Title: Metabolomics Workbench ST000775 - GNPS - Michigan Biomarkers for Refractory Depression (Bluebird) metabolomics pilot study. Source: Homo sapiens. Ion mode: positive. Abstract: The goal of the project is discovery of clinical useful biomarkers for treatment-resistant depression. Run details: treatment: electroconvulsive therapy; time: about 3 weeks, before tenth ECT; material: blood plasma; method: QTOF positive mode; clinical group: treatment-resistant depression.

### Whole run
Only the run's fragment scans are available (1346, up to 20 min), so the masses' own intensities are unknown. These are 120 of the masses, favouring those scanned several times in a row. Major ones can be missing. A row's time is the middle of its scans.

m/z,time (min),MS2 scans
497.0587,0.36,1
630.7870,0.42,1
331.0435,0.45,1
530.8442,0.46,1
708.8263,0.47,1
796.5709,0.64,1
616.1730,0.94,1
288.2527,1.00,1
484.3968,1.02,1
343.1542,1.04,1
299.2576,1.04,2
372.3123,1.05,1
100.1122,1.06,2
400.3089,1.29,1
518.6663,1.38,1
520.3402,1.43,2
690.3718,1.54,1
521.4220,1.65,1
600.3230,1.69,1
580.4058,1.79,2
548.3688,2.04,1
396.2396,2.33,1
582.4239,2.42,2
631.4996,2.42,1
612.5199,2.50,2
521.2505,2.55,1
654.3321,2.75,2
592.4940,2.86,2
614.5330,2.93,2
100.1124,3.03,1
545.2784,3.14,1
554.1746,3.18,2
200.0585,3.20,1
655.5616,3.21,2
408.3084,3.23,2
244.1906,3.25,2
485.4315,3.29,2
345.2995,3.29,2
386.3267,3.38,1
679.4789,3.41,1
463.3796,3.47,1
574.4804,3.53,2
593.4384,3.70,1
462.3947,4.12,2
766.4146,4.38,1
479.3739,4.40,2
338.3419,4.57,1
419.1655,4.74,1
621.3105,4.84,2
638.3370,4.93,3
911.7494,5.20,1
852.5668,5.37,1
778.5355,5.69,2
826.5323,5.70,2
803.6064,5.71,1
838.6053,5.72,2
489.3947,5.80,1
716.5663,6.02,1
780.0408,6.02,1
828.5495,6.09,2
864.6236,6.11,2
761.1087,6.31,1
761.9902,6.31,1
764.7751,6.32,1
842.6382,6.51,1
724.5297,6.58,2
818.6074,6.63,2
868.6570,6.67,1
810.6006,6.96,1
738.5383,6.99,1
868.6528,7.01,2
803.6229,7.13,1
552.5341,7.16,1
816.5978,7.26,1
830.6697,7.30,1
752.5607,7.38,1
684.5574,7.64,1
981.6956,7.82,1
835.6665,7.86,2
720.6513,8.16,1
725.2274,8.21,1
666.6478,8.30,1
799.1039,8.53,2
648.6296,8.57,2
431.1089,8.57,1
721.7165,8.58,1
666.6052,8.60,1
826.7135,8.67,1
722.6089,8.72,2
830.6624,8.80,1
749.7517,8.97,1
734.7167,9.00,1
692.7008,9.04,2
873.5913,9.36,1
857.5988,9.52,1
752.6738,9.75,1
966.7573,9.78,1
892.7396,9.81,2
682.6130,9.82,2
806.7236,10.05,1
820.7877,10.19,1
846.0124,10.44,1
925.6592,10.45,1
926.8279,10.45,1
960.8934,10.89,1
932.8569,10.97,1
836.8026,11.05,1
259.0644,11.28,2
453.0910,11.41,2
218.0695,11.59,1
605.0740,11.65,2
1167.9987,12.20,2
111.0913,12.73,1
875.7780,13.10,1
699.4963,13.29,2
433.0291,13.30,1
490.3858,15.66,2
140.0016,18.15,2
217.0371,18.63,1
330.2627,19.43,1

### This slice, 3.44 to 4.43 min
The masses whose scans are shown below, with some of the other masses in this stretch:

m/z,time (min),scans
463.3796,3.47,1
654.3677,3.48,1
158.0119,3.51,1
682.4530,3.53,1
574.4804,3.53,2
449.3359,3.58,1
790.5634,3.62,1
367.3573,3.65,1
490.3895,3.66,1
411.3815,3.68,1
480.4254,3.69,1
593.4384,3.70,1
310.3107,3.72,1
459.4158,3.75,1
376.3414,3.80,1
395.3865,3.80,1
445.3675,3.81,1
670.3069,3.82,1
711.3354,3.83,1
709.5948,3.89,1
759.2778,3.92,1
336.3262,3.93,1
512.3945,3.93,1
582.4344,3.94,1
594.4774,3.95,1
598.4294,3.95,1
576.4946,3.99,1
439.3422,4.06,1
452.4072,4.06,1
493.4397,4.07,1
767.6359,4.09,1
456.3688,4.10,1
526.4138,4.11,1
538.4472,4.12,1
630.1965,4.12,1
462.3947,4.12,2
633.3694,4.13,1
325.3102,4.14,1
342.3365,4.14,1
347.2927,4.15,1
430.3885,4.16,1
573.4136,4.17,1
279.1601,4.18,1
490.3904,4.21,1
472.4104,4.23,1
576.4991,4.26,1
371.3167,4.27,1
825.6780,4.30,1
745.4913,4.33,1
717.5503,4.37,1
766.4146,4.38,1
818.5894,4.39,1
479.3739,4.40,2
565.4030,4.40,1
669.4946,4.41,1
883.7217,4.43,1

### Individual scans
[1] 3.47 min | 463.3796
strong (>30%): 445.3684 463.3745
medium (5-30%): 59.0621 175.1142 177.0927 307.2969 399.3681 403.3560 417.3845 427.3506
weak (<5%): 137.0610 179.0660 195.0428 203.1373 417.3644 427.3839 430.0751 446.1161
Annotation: Tentative formulas, best first: C29H51O4+ 0.85. Top candidate: [M+H]+ of C29H50O4. If C29H51O4+: assigned ions: 445.3684 C29H49O3+, 403.3560 C27H47O2+, 177.0927 C11H13O2+, 137.0610 C8H9O2+.

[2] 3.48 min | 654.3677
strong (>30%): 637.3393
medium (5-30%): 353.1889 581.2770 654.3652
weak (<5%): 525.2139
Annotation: Tentative formulas, best first: C34H56NO9S+ 0.17.

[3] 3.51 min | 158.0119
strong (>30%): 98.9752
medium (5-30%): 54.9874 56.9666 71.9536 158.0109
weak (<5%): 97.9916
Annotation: Reads as inorganic or metal-containing ion.

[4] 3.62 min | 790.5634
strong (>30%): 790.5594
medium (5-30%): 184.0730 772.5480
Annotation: Tentative composition C42H81NO10P+. Class: Glycerophospholipids.
Peak formulas, by exact mass: 184.0730 = C5H15NO4P+ | 772.5480 = C42H79NO9P+ | 790.5594 = C42H81NO10P+ precursor

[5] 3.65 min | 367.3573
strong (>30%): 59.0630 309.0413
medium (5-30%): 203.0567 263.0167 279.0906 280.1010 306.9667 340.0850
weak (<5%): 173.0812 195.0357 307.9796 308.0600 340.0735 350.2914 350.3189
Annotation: Tentative composition C24H47O2+. Some main peaks are unassigned, so the spectrum may be mixed.

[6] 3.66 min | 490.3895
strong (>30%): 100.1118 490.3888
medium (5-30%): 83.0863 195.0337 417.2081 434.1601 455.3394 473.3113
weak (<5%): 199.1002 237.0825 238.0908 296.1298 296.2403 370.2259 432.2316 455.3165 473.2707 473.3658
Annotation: Tentative composition C30H52NO4+.
Peak formulas, by exact mass: 83.0863 = C6H11+ | 100.1118 = C6H14N+ | 473.3658 = C30H49O4+ | 490.3888 = C30H52NO4+ precursor

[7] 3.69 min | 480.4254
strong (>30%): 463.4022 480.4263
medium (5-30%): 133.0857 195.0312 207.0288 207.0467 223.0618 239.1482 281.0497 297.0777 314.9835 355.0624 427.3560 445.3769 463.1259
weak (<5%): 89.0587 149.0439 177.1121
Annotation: [M+NH4]+ of C26H54O6; a weak lead is 2-[2-[2-[2-(2-hexadecoxyethoxy)ethoxy]ethoxy]ethoxy]ethanol, CCCCCCCCCCCCCCCCOCCOCCOCCOCCOCCO or something close to it. Class: Organooxygen compounds.
Peak formulas, by exact mass: 463.4022 = C26H55O6+ | 480.4263 = C26H58NO6+ precursor

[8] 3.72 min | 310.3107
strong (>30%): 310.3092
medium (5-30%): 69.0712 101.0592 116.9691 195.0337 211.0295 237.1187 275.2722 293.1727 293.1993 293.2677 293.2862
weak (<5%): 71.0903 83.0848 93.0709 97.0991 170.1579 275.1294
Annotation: Neutral losses: NH3 to 293.2862. By mass alone: 93.0709 C7H9+, 83.0848 C6H11+, 69.0712 C5H9+.

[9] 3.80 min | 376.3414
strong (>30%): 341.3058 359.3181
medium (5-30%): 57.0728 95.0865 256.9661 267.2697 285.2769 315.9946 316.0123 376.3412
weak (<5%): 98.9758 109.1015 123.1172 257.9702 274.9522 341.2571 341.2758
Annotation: C21H46NO4+; most likely C21H42O4 as [M+NH4]+. No structure assigned. Class: Glycerolipids.
Peak formulas, by exact mass: 95.0865 = C7H11+ | 109.1015 = C8H13+ | 267.2697 = C18H35O+ | 341.3058 = C21H41O3+ | 359.3181 = C21H43O4+ | 376.3412 = C21H46NO4+ precursor

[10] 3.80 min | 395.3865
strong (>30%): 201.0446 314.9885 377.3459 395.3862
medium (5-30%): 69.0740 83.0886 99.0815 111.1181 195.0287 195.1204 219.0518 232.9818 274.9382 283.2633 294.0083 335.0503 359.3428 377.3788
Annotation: By mass alone: 111.1181 C8H15+, 99.0815 C6H11O+.

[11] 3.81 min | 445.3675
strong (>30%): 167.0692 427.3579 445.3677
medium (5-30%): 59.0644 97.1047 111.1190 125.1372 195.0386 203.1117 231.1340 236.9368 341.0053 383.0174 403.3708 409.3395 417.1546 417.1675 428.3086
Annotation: Ion formula C29H49O3+; adduct and structure open.

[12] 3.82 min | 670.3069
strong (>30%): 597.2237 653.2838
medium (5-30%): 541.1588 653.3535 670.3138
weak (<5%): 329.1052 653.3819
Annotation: Neutral losses: NH3 to 653.2838. Tentative formulas, best first: C32H48NO14+ 0.52; C45H40N3O3+ 0.19. Top candidate: [M+NH4]+ of C32H44O14. If C32H48NO14+: assigned product ions: 653.2838 C32H45O14+, 597.2237 C28H37O14+, 541.1588 C24H29O14+.

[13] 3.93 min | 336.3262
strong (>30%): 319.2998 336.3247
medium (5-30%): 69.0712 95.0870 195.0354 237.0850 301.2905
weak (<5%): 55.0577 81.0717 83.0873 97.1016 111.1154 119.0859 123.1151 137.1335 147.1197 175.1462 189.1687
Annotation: Neutral losses: NH3 to 319.2998, H2O + NH3 to 301.2905. Tentative formulas, best first: C22H42NO+ 0.92. Top candidate: [M+H]+ of C22H41NO. If C22H42NO+: fragments: 319.2998 C22H39O+, 301.2905 C22H37+, 137.1335 C10H17+, 119.0859 C9H11+, 97.1016 C7H13+, 95.0870 C7H11+, 69.0712 C5H9+.

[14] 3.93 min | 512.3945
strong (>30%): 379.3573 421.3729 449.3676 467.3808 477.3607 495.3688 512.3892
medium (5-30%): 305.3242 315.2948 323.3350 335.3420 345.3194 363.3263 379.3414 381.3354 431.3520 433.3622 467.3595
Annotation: Neutral losses: NH3 to 495.3688, H2O + NH3 to 477.3607.

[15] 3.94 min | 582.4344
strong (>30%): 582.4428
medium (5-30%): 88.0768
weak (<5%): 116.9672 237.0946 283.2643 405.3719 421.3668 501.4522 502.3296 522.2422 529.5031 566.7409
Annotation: By mass alone: 88.0768 C4H10NO+. Tentative formulas, best first: C31H61NNaO7+ 0.12.

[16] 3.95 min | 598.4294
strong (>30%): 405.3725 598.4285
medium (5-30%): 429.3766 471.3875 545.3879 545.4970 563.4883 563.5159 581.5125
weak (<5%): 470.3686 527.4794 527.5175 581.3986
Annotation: C33H60NO8+; most likely C33H56O8 as [M+NH4]+. No structure assigned. A better scan would help confirm this.
Ranked candidates for C33H56O8 [M+NH4]+: CCCCCCCCCCCCCCCCCCCCCc1cc(O)cc(OC2OC(C(=O)O)C(O)C(O)C2O)c1 (in silico): 0.17 | something else: 0.83
Peak formulas, by exact mass: 405.3725 = C27H49O2+ | 429.3766 = C29H49O2+ | 471.3875 = C31H51O3+ | 545.3879 = C33H53O6+ | 598.4285 = C33H60NO8+ precursor

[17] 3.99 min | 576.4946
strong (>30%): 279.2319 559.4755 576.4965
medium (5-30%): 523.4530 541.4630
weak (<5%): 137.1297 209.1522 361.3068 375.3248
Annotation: C36H66NO4+; most likely C36H62O4 as [M+NH4]+. No structure assigned.
Peak formulas, by exact mass: 279.2319 = C18H31O2+ | 375.3248 = C25H43O2+ | 523.4530 = C36H59O2+ | 541.4630 = C36H61O3+ | 559.4755 = C36H63O4+ | 576.4965 = C36H66NO4+ precursor

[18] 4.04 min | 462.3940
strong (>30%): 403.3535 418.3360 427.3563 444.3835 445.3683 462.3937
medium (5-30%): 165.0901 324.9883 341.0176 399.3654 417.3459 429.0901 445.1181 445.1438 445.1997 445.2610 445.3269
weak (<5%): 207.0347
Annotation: Ion formula C29H52NO3+; adduct and structure open. A better scan would help confirm this.

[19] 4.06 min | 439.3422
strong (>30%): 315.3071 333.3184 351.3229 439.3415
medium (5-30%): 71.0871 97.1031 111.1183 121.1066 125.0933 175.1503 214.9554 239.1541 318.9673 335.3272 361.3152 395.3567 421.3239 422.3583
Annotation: Ion formula C26H47O5+; adduct and structure open. A better scan would help confirm this.

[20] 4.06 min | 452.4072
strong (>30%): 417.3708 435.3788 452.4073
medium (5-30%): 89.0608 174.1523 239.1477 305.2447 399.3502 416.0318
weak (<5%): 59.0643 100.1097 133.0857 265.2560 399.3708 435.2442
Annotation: Neutral losses: H2O + NH3 to 417.3708. By mass alone: 89.0608 C4H9O2+.

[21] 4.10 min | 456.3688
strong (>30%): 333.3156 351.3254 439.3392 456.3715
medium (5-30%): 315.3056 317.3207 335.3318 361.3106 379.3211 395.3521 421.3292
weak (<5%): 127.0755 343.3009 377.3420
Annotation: C26H50NO5+; most likely C26H46O5 as [M+NH4]+. No structure assigned. Class: Fatty Acyls.
Ranked candidates for C26H46O5 [M+NH4]+: CCCCCCCCCCCCCCCCCC=C1CC(CO)(COC(C)=O)OC1=O: 0.46 | something else: 0.54
Peak formulas, by exact mass: 127.0755 = C7H11O2+ | 315.3056 = C23H39+ | 317.3207 = C23H41+ | 333.3156 = C23H41O+ | 335.3318 = C23H43O+ | 351.3254 = C23H43O2+ | 361.3106 = C24H41O2+ | 379.3211 = C24H43O3+ | 395.3521 = C25H47O3+ | 456.3715 = C26H50NO5+ precursor

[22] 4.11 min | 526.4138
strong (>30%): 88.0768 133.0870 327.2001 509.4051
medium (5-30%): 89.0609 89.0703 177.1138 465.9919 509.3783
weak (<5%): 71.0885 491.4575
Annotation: By mass alone: 133.0870 C6H13O3+, 89.0703 C3H9N2O+, 89.0609 C4H9O2+, 88.0768 C4H10NO+.

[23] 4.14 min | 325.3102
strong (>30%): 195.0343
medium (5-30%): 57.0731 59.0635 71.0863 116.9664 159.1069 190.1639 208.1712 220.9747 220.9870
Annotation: Tentative composition C21H41O2+. A better scan would help confirm this.

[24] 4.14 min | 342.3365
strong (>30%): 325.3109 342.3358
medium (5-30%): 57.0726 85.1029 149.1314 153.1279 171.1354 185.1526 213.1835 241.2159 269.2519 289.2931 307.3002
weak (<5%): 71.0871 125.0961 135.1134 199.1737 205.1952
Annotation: Ion formula C21H44NO2+; adduct and structure open. A better scan would help confirm this.
Peak formulas, by exact mass: 125.0961 = C8H13O+ | 153.1279 = C10H17O+ | 241.2159 = C15H29O2+ | 307.3002 = C21H39O+ | 325.3109 = C21H41O2+ | 342.3358 = C21H44NO2+ precursor

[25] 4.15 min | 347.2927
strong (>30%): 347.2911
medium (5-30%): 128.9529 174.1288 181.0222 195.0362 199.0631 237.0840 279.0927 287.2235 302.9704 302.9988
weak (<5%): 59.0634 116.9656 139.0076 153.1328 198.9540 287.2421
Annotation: Tentative composition C21H40NaO2+. This ion alone may not settle the call.

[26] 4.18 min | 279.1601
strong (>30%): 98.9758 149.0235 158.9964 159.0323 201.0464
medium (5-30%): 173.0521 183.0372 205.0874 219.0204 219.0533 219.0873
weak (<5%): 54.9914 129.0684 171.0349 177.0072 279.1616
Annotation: Probably not a sample metabolite as such: calcium adduct ion, CaC10H27N2O4+.

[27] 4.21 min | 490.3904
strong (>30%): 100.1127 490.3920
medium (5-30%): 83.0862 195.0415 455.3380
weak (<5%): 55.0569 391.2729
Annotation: C30H52NO4+; most likely C30H51NO4 as [M+H]+. No structure assigned. Class: Steroids and steroid derivatives.
Peak formulas, by exact mass: 83.0862 = C6H11+ | 100.1127 = C6H14N+ | 490.3920 = C30H52NO4+ precursor

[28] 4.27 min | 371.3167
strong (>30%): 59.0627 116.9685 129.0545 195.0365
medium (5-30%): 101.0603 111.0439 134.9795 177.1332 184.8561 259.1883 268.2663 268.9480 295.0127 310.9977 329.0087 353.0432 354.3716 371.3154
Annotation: Tentative composition C22H43O4+. This spectrum alone may not be enough to confirm it. Some main peaks are unassigned, so the spectrum may be mixed.

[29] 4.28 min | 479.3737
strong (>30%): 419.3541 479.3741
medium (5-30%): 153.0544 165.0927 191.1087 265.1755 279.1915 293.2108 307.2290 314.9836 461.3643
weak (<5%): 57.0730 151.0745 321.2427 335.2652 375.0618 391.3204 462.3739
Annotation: C29H51O5+; most likely C29H50O5 as [M+H]+. No structure assigned. A better scan would help confirm this.
Peak formulas, by exact mass: 153.0544 = C8H9O3+ | 165.0927 = C10H13O2+ | 191.1087 = C12H15O2+ | 293.2108 = C18H29O3+ | 307.2290 = C19H31O3+ | 321.2427 = C20H33O3+ | 391.3204 = C25H43O3+ | 419.3541 = C27H47O3+ | 461.3643 = C29H49O4+ | 462.3739 = C29H50O4+• | 479.3741 = C29H51O5+ precursor

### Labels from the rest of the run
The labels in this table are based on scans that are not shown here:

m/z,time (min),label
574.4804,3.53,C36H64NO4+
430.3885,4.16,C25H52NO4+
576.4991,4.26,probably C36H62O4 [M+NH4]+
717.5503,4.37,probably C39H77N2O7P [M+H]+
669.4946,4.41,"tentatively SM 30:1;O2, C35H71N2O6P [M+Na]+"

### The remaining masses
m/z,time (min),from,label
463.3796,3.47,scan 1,unknown
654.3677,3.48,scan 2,unknown
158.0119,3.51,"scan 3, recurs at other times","probably an inorganic or metal-containing ion (perhaps background, or a peak's tail)"
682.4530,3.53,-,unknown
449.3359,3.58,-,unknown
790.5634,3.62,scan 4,tentatively C42H81NO10P+
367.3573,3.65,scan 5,tentatively C24H47O2+ (the spectrum may be mixed)
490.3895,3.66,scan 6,tentatively C30H52NO4+
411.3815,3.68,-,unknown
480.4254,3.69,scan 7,"tentatively 2-[2-[2-[2-(2-hexadecoxyethoxy)ethoxy]ethoxy]ethoxy]ethanol or an isomer, C26H54O6 [M+NH4]+, usually a lab contaminant"
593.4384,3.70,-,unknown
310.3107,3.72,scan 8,unknown
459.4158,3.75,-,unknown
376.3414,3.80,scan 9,probably C21H42O4 [M+NH4]+
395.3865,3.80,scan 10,unknown
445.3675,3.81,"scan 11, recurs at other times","probably C29H49O3+ (perhaps background, or a peak's tail)"
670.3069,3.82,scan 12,unknown
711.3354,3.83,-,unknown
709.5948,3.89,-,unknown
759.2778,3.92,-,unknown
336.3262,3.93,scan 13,unknown
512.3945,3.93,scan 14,unknown
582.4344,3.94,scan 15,unknown
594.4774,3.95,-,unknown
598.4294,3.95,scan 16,probably C33H56O8 [M+NH4]+
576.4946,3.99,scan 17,probably C36H62O4 [M+NH4]+
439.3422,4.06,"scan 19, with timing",probably [M+H]+ of the molecule that gives 456.3688 (C26H46O5)
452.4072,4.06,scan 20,unknown
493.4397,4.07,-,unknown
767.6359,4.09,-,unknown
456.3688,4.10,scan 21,probably C26H46O5 [M+NH4]+
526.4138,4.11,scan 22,unknown
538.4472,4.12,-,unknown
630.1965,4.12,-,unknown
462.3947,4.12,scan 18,probably C29H52NO3+
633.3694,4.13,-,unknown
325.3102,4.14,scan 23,tentatively C21H41O2+
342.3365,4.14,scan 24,probably C21H44NO2+
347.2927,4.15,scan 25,tentatively C21H40NaO2+
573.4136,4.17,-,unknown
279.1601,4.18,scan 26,probably a calcium adduct ion
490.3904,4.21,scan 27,probably C30H51NO4 [M+H]+
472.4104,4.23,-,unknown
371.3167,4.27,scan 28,tentatively C22H43O4+ (the spectrum may be mixed)
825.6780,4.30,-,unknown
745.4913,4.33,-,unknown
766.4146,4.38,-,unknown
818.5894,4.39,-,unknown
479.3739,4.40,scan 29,probably C29H50O5 [M+H]+
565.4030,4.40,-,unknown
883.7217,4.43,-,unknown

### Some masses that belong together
- At 4.10 min, 2 masses probably come from one molecule, C26H46O5: 456.3688 [M+NH4]+ and 439.3422 [M+H]+.